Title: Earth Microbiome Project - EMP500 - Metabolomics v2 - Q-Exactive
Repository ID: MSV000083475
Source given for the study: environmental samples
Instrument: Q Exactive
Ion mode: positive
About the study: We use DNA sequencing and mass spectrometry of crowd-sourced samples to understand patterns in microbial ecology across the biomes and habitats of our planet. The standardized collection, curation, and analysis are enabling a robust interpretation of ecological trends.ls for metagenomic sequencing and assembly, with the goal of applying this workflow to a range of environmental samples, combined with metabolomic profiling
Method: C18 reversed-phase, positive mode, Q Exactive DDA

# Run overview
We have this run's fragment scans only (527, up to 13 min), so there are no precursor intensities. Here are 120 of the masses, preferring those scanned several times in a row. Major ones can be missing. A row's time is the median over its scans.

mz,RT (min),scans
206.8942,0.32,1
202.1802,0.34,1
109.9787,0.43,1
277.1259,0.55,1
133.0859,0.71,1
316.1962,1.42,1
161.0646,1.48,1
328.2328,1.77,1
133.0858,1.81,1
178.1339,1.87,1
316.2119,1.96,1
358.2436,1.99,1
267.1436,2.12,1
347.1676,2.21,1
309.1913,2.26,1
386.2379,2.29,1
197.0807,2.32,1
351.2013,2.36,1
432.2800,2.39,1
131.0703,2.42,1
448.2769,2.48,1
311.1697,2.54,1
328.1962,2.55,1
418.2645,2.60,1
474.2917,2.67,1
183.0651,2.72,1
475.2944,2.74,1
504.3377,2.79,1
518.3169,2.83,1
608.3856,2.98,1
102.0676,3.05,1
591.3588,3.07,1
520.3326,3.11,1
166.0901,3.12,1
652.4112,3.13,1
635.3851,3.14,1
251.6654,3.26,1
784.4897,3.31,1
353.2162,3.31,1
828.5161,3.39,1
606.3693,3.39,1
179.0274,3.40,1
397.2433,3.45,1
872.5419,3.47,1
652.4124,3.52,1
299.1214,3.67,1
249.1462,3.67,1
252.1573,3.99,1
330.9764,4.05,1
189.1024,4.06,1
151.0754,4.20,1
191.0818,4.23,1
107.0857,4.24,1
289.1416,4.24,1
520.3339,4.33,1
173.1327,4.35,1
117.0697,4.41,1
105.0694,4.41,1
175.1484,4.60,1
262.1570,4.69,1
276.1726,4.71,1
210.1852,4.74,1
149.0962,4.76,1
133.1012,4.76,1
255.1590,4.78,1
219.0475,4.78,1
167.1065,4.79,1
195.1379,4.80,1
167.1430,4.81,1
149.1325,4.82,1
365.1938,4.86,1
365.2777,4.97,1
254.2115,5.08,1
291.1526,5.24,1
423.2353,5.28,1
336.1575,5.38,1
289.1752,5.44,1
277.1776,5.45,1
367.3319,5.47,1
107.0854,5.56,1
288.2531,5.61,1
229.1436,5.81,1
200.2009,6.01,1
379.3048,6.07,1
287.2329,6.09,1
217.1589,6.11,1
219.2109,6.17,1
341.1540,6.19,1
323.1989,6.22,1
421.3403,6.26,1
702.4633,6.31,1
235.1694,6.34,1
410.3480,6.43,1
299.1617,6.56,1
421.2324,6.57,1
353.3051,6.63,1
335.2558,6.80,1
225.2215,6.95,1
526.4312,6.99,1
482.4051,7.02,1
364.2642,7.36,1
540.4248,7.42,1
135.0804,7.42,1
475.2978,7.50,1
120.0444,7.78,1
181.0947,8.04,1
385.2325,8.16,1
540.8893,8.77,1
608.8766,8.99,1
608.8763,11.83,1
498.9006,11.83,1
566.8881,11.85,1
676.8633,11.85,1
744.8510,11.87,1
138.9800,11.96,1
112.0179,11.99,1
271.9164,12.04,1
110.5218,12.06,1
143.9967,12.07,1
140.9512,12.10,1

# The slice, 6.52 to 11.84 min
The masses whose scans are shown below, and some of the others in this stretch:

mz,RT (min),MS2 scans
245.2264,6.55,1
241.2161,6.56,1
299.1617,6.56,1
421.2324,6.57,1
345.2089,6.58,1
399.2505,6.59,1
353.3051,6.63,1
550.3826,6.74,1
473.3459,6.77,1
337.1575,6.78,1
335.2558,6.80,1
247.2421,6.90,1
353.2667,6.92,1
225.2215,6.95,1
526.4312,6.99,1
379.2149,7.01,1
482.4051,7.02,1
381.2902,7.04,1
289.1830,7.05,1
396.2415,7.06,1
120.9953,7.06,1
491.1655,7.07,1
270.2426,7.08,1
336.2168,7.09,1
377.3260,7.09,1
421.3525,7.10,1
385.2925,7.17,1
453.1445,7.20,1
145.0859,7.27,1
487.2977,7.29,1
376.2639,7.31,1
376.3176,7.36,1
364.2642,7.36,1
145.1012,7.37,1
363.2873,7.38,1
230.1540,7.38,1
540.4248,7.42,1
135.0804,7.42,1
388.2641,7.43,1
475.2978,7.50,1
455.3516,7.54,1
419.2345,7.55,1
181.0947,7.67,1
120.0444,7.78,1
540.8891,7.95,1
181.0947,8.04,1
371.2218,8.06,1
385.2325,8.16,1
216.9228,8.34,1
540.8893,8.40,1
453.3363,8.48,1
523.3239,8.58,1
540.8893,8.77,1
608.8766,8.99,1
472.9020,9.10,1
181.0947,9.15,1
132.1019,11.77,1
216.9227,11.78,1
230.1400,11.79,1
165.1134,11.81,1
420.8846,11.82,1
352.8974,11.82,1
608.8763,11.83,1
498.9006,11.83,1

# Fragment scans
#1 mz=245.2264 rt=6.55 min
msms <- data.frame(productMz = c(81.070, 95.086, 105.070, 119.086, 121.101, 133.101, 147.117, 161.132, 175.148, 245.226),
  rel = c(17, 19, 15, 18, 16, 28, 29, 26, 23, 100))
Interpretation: Composition C18H29+; not identified further. (p = 1.00).
Fragment ions: 81.070: C6H9+ | 95.086: C7H11+ | 105.070: C8H9+ | 119.086: C9H11+ | 121.101: C9H13+ | 133.101: C10H13+ | 147.117: C11H15+ | 161.132: C12H17+ | 175.148: C13H19+ | 245.226: precursor

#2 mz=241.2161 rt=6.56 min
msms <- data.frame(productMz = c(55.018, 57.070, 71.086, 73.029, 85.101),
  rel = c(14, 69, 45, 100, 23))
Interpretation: Composition C15H29O2+; not identified further. (p = 1.00).
Fragment ions: 55.018: C3H3O+ | 57.070: C4H9+ | 71.086: C5H11+ | 73.029: C3H5O2+ | 85.101: C6H13+

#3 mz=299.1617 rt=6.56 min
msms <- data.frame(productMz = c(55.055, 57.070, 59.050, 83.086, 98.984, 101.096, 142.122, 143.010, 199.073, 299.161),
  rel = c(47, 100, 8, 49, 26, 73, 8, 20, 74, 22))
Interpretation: C12H27O6P, seen as [M+H]+. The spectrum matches Bis(2-butoxyethyl) hydrogen phosphate, CCCCOCCOP(=O)(O)OCCOCCCC (MSI level 2).
Fragment ions: 55.055: C4H7+ | 57.070: C4H9+ (piece *CCCC) | 59.050: C3H7O+ | 83.086: C6H11+ | 98.984: H4O4P+ | 101.096: C6H13O+ (piece *CCOCCCC) | 143.010: C2H8O5P+ | 199.073: C6H16O5P+ (piece *OP(=O)(O)OCCOCCCC) | 299.161: precursor

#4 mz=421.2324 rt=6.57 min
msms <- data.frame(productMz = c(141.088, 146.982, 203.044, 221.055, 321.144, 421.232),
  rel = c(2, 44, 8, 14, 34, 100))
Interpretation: Ion C18H39NaO7P+, likely [M+Na]+ of C18H39O7P; structure open. (p = 1.00).
Chance of each structure for C18H39O7P [M+Na]+: 0.17 Tri(butoxyethyl)phosphate, CCCCOCCOP(=O)(OCCOCCCC)OCCOCCCC | 0.83 not listed
Fragment ions: 141.088: C6H14NaO2+ | 146.982: C2H5NaO4P+ | 203.044: C6H13NaO4P+ | 221.055: C6H15NaO5P+ | 321.144: C12H27NaO6P+ | 421.232: precursor

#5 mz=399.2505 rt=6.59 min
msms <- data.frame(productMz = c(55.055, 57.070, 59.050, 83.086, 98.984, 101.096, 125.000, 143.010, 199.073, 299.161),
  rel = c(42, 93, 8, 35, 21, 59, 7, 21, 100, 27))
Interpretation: Appears at about the same time as scan 4, and together they fit one molecule, C18H39O7P, as [M+Na]+ there and [M+H]+ here. Best structure, with high confidence: Tri(butoxyethyl)phosphate, CCCCOCCOP(=O)(OCCOCCCC)OCCOCCCC (C18H39O7P, [M+H]+). (p = 0.97).
Chance of each structure for C18H39O7P [M+H]+: 0.97 Tri(butoxyethyl)phosphate, CCCCOCCOP(=O)(OCCOCCCC)OCCOCCCC | 0.03 not listed
Fragment ions: 55.055: C4H7+ | 57.070: C4H9+ (piece *CCCC) | 59.050: C3H7O+ | 83.086: C6H11+ | 98.984: H4O4P+ | 101.096: C6H13O+ (piece *CCOCCCC) | 125.000: C2H6O4P+ | 143.010: C2H8O5P+ | 199.073: C6H16O5P+ | 299.161: C12H28O6P+ (piece *OP(=O)(OCCOCCCC)OCCOCCCC)

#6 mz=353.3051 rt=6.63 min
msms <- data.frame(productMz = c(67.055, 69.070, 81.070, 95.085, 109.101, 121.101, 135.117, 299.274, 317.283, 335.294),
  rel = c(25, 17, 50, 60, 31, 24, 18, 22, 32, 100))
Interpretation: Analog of FA 22:1; mass difference +13.9793, +O -H2. So [M+H]+ of C22H40O3. The formula is firmer than the structure.
Fragment ions: 67.055: C5H7+ | 69.070: C5H9+ | 81.070: C6H9+ | 95.085: C7H11+ | 109.101: C8H13+ | 121.101: C9H13+ | 135.117: C10H15+ | 317.283: C22H37O+ | 335.294: C22H39O2+

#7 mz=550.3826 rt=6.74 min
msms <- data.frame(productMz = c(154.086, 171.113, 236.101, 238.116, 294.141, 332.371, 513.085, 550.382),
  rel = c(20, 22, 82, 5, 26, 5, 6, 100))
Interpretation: Ion C28H53N3NaO6+, likely [M+Na]+ of C28H53N3O6; structure open. (p = 0.70).
Fragment ions: 154.086: C8H12NO2+ | 171.113: C8H15N2O2+ | 236.101: C9H15N3NaO3+ | 238.116: C9H17N3NaO3+ | 550.382: precursor

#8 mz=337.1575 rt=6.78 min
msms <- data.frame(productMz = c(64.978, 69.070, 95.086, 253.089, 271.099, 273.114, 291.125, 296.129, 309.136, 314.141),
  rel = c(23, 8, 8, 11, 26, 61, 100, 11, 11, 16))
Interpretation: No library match. No confident formula. Small ions: 95.086 C7H11+, 69.070 C5H9+.

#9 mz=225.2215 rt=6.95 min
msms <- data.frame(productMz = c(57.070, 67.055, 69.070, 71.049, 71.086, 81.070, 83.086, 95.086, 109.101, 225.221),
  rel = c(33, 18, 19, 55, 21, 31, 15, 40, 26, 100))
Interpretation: Composition C15H29O+; not identified further. (p = 1.00).
Fragment ions: 57.070: C4H9+ | 67.055: C5H7+ | 69.070: C5H9+ | 71.049: C4H7O+ | 71.086: C5H11+ | 81.070: C6H9+ | 83.086: C6H11+ | 95.086: C7H11+ | 109.101: C8H13+ | 225.221: precursor

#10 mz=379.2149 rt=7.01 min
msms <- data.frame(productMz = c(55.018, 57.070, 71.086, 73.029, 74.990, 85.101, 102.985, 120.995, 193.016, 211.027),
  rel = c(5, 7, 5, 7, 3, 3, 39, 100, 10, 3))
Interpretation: Ion C18H35O6S+, likely [M+H]+ of C18H34O6S; structure open. (p = 0.91).
Chance of each structure for C18H34O6S [M+H]+: 0.22 CCCCCCCCCCCCOC(=O)CCS(=O)(=O)CCC(=O)O (in silico) | 0.78 not listed
Fragment ions: 55.018: C3H3O+ | 57.070: C4H9+ | 71.086: C5H11+ | 73.029: C3H5O2+ | 102.985: C3H3O2S+ | 120.995: C3H5O3S+ | 193.016: C6H9O5S+

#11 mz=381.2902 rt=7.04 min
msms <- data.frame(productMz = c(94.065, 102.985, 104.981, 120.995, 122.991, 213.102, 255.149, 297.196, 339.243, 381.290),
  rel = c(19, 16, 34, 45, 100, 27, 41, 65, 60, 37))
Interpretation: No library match. No confident formula. Neutral losses: C3H6 to 339.243. Small ions: 94.065 C6H8N+.

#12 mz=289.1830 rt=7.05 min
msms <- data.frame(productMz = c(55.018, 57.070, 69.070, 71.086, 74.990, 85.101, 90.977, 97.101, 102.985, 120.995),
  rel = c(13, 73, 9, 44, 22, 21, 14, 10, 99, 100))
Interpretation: Tentative composition C15H29O3S+. (p = 0.79).
Fragment ions: 55.018: C3H3O+ | 57.070: C4H9+ | 69.070: C5H9+ | 71.086: C5H11+ | 74.990: C2H3OS+ | 85.101: C6H13+ | 97.101: C7H13+ | 102.985: C3H3O2S+ | 120.995: C3H5O3S+

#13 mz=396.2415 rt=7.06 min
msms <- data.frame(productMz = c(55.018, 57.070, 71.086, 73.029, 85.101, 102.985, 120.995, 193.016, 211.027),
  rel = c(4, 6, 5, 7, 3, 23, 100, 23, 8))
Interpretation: Elutes with scan 10, and together they fit one molecule, C18H34O6S, as [M+H]+ there and [M+NH4]+ here. So this ion is probably C18H38NO6S+.
Chance of each structure for C18H34O6S [M+NH4]+: 0.17 CCCCCCCCCCCCOC(=O)CCS(=O)(=O)CCC(=O)O (in silico) | 0.83 not listed
Fragment ions: 57.070: C4H9+ | 71.086: C5H11+ | 73.029: C3H5O2+ | 102.985: C3H3O2S+ | 120.995: C3H5O3S+ | 193.016: C6H9O5S+ | 211.027: C6H11O6S+

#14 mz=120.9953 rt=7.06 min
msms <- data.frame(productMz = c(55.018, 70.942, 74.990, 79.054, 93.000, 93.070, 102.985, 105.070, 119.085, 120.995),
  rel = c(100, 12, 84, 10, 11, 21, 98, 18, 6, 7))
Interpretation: Ion C3H5O3S+, likely [M+H]+ of C3H4O3S; structure open. (p = 0.93).
Fragment ions: 55.018: C3H3O+ | 74.990: C2H3OS+ | 93.000: C2H5O2S+ | 102.985: C3H3O2S+ | 120.995: precursor

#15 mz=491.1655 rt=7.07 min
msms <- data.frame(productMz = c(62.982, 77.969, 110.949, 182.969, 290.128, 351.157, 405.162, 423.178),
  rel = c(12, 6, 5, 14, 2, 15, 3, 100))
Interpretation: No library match. Formula candidates: C19H33NaO11P+, score 0.46.

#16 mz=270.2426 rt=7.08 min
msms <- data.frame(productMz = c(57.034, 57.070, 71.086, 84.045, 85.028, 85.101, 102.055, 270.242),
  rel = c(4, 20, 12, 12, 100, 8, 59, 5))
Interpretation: Ion C16H32NO2+, likely [M+H]+ of C16H31NO2; structure open. (p = 0.91). Class: Fatty Acyls.
Fragment ions: 57.070: C4H9+ | 71.086: C5H11+ | 84.045: C4H6NO+ | 85.028: C4H5O2+ | 85.101: C6H13+ | 102.055: C4H8NO2+ | 270.242: precursor

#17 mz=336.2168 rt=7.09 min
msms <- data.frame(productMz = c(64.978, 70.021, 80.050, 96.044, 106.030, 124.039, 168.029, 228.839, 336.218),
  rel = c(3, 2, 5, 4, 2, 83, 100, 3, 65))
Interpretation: Composition C19H30NO4+; not identified further. (p = 0.99).
Fragment ions: 80.050: C5H6N+ | 96.044: C5H6NO+ | 124.039: C6H6NO2+ | 168.029: C7H6NO4+ | 336.218: precursor

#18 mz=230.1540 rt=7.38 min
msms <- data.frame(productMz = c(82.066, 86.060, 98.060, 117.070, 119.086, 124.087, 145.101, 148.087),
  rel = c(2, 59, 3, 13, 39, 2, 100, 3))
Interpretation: Composition C15H20NO+; not identified further. (p = 0.99).
Fragment ions: 86.060: C4H8NO+ | 117.070: C9H9+ | 119.086: C9H11+ | 145.101: C11H13+

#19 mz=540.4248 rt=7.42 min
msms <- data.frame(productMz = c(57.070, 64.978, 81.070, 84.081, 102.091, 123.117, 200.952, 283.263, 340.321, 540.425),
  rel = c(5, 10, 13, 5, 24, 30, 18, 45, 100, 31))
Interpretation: Ion C31H58NO6+, likely [M+H]+ of C31H57NO6; structure open. (p = 0.95). Class: Fatty Acyls.
Chance of each structure for C31H57NO6 [M+H]+: 0.23 CCCCCCCCCCCCCCCC(=O)OCCN1C(C)(C)CC(OC(=O)CCC(=O)O)CC1(C)C (in silico) | 0.77 not listed
Fragment ions: 57.070: C4H9+ | 81.070: C6H9+ | 84.081: C5H10N+ | 102.091: C5H12NO+ | 123.117: C9H15+ | 283.263: C18H35O2+ | 340.321: C21H42NO2+ | 540.425: precursor

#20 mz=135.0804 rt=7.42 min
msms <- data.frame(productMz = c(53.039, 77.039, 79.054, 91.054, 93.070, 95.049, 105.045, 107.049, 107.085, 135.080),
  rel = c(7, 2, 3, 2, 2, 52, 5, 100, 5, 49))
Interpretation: Composition C9H11O+; not identified further. (p = 1.00).
Fragment ions: 53.039: C4H5+ | 95.049: C6H7O+ | 107.049: C7H7O+ | 107.085: C8H11+ | 135.080: precursor

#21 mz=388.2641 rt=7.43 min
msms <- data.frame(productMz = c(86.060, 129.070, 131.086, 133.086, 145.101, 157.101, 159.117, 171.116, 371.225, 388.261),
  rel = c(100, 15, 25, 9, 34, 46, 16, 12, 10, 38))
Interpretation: Composition C27H34NO+; not identified further. (p = 0.96).
Fragment ions: 86.060: C4H8NO+ | 129.070: C10H9+ | 131.086: C10H11+ | 145.101: C11H13+ | 157.101: C12H13+ | 159.117: C12H15+ | 171.116: C13H15+ | 388.261: precursor

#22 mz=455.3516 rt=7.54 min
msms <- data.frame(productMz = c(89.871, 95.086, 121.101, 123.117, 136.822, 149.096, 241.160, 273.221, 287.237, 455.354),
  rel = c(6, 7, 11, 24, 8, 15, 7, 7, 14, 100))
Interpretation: Composition C30H47O3+; not identified further. (p = 0.98).
Chance of each structure for C30H46O3 [M+H]+: 0.16 CC1(C)CCC2(C)CC(=O)C3(C)C4=C(CCC3(C)C2C1)C1(C)CCC(O)C(C)(C)C1CC4=O | 0.06 glycyrrhetaldehyde, CC1(C=O)CCC2(C)CCC3(C)C(=CC(=O)C4C5(C)CCC(O)C(C)(C)C5CCC43C)C2C1 | 0.05 CC1(C)CCC2(C)CCC3(C)C(=CC(=O)C4C5(C)CCC(=O)OC(C)(C)C5CCC43C)C2C1 | 0.04 CC1C(=O)CC(=O)C2C1(C)CCC1C2(C)CCC2(C)C3CC(C)(C)CCC3(C)CCC12C=O | 0.69 not listed
Fragment ions: 95.086: C7H11+ | 121.101: C9H13+ | 123.117: C9H15+ | 149.096: C10H13O+ | 273.221: C19H29O+ | 287.237: C20H31O+ | 455.354: precursor

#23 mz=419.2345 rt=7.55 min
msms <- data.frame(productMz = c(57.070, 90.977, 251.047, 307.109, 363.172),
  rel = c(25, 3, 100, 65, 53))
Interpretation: Composition C24H36O4P+; not identified further. May be an in-source fragment. (p = 0.99).
Fragment ions: 57.070: C4H9+ | 251.047: C12H12O4P+ | 307.109: C16H20O4P+ | 363.172: C20H28O4P+

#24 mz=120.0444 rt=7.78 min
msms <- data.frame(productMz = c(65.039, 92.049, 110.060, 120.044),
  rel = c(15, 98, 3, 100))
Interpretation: Best structure, with high confidence: 2-Aminobenzoic acid, Nc1ccccc1C(=O)O (C7H7NO2, [M+H-H2O]+). (p = 0.94).
Chance of each structure for C7H7NO2 [M+H-H2O]+: 0.94 2-Aminobenzoic acid, Nc1ccccc1C(=O)O | 0.06 not listed
Fragment ions: 65.039: C5H5+ | 92.049: C6H6N+ | 120.044: precursor

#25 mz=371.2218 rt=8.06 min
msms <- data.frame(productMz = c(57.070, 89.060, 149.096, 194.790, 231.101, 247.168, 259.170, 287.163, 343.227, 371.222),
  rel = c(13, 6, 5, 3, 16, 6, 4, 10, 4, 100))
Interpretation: Composition C23H31O4+; not identified further. (p = 0.98).
Fragment ions: 57.070: C4H9+ | 149.096: C10H13O+ | 231.101: C14H15O3+ | 259.170: C17H23O2+ | 287.163: C18H23O3+ | 343.227: C22H31O3+ | 371.222: precursor

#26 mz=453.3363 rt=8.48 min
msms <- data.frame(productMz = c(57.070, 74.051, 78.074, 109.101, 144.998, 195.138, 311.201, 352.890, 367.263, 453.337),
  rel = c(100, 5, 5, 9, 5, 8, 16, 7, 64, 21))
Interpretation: Composition C30H45O3+; not identified further. (p = 1.00).
Fragment ions: 57.070: C4H9+ | 109.101: C8H13+ | 195.138: C12H19O2+ | 311.201: C21H27O2+ | 367.263: C25H35O2+ | 453.337: precursor

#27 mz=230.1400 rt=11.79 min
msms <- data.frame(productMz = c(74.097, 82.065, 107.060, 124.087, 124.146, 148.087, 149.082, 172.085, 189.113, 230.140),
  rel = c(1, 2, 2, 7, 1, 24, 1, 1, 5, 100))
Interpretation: Composition C12H16N5+; not identified further. (p = 1.00).
Fragment ions: 74.097: C4H12N+ | 82.065: C5H8N+ | 107.060: C6H7N2+ | 124.087: C6H10N3+ | 148.087: C8H10N3+ | 149.082: C7H9N4+ | 189.113: C10H13N4+ | 230.140: precursor

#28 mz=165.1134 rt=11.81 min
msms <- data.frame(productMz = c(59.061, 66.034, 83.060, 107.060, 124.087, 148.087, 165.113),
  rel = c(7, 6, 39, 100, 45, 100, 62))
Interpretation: Composition C8H13N4+; not identified further. (p = 1.00).
Fragment ions: 59.061: C2H7N2+ | 66.034: C4H4N+ | 83.060: C4H7N2+ | 107.060: C6H7N2+ | 124.087: C6H10N3+ | 148.087: C8H10N3+ | 165.113: precursor

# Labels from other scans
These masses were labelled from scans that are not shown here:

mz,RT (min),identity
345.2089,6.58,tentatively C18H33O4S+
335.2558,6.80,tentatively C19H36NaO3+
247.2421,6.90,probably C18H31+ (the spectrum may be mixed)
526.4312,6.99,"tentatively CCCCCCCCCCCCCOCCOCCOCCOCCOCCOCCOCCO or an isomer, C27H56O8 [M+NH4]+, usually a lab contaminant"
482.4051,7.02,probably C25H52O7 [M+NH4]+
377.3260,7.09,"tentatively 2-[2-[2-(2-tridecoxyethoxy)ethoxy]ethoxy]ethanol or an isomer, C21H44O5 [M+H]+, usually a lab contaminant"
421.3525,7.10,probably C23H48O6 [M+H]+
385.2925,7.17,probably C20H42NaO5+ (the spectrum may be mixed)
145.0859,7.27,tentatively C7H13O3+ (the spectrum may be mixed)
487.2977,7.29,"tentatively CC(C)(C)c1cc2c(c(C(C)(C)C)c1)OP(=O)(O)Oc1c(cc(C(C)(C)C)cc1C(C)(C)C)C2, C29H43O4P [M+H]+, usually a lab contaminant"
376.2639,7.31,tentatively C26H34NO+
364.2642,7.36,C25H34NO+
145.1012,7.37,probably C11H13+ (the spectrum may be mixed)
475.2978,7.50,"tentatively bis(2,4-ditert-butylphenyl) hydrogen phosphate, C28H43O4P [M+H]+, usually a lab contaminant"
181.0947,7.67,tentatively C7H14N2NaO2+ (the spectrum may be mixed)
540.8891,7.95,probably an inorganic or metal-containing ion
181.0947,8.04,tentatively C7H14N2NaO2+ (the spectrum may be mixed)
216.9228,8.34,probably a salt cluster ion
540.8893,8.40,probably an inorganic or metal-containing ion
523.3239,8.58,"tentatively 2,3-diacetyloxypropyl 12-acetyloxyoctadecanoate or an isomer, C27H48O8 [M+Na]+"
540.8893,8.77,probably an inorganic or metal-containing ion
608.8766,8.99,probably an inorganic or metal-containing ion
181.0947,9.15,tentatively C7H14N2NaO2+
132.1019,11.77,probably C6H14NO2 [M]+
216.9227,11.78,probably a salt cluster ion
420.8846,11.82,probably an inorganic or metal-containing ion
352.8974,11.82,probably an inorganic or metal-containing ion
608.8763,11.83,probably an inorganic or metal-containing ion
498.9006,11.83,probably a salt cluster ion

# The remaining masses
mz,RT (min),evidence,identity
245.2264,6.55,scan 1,C18H29+
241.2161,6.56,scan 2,C15H29O2+
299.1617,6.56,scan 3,"putatively Bis(2-butoxyethyl) hydrogen phosphate, C12H27O6P [M+H]+, usually a lab contaminant"
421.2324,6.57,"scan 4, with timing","probably [M+Na]+ of the molecule that gives 399.2505 (Tri(butoxyethyl)phosphate), usually a lab contaminant"
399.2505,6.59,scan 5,"Tri(butoxyethyl)phosphate, C18H39O7P [M+H]+, usually a lab contaminant"
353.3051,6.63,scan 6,probably C22H40O3 [M+H]+
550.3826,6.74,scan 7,probably C28H53N3O6 [M+Na]+
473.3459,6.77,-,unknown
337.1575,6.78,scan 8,unknown
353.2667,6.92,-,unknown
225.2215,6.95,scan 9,C15H29O+
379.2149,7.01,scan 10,probably C18H34O6S [M+H]+
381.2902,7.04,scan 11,unknown
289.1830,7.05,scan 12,tentatively C15H29O3S+
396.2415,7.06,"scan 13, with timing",probably [M+NH4]+ of the molecule that gives 379.2149 (C18H34O6S)
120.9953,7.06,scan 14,probably C3H4O3S [M+H]+
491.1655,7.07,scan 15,unknown
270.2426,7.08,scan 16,probably C16H31NO2 [M+H]+
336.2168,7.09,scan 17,C19H30NO4+
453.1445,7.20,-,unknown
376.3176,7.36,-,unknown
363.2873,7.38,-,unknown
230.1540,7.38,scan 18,C15H20NO+
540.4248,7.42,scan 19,probably C31H57NO6 [M+H]+
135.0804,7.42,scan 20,C9H11O+
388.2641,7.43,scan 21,C27H34NO+
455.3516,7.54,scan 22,C30H47O3+
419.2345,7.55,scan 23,C24H36O4P+
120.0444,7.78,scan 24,"2-Aminobenzoic acid, C7H7NO2 [M+H-H2O]+"
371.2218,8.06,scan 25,C23H31O4+
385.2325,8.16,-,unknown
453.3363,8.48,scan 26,C30H45O3+
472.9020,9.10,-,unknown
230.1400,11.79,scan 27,C12H16N5+
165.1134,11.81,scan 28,C8H13N4+

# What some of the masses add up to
- At 6.59 min, 2 masses probably come from one molecule, Tri(butoxyethyl)phosphate (C18H39O7P), usually a lab contaminant: 399.2505 [M+H]+ and 421.2324 [M+Na]+.
- At 7.01 min, 2 masses probably come from one molecule, C18H34O6S: 379.2149 [M+H]+ and 396.2415 [M+NH4]+.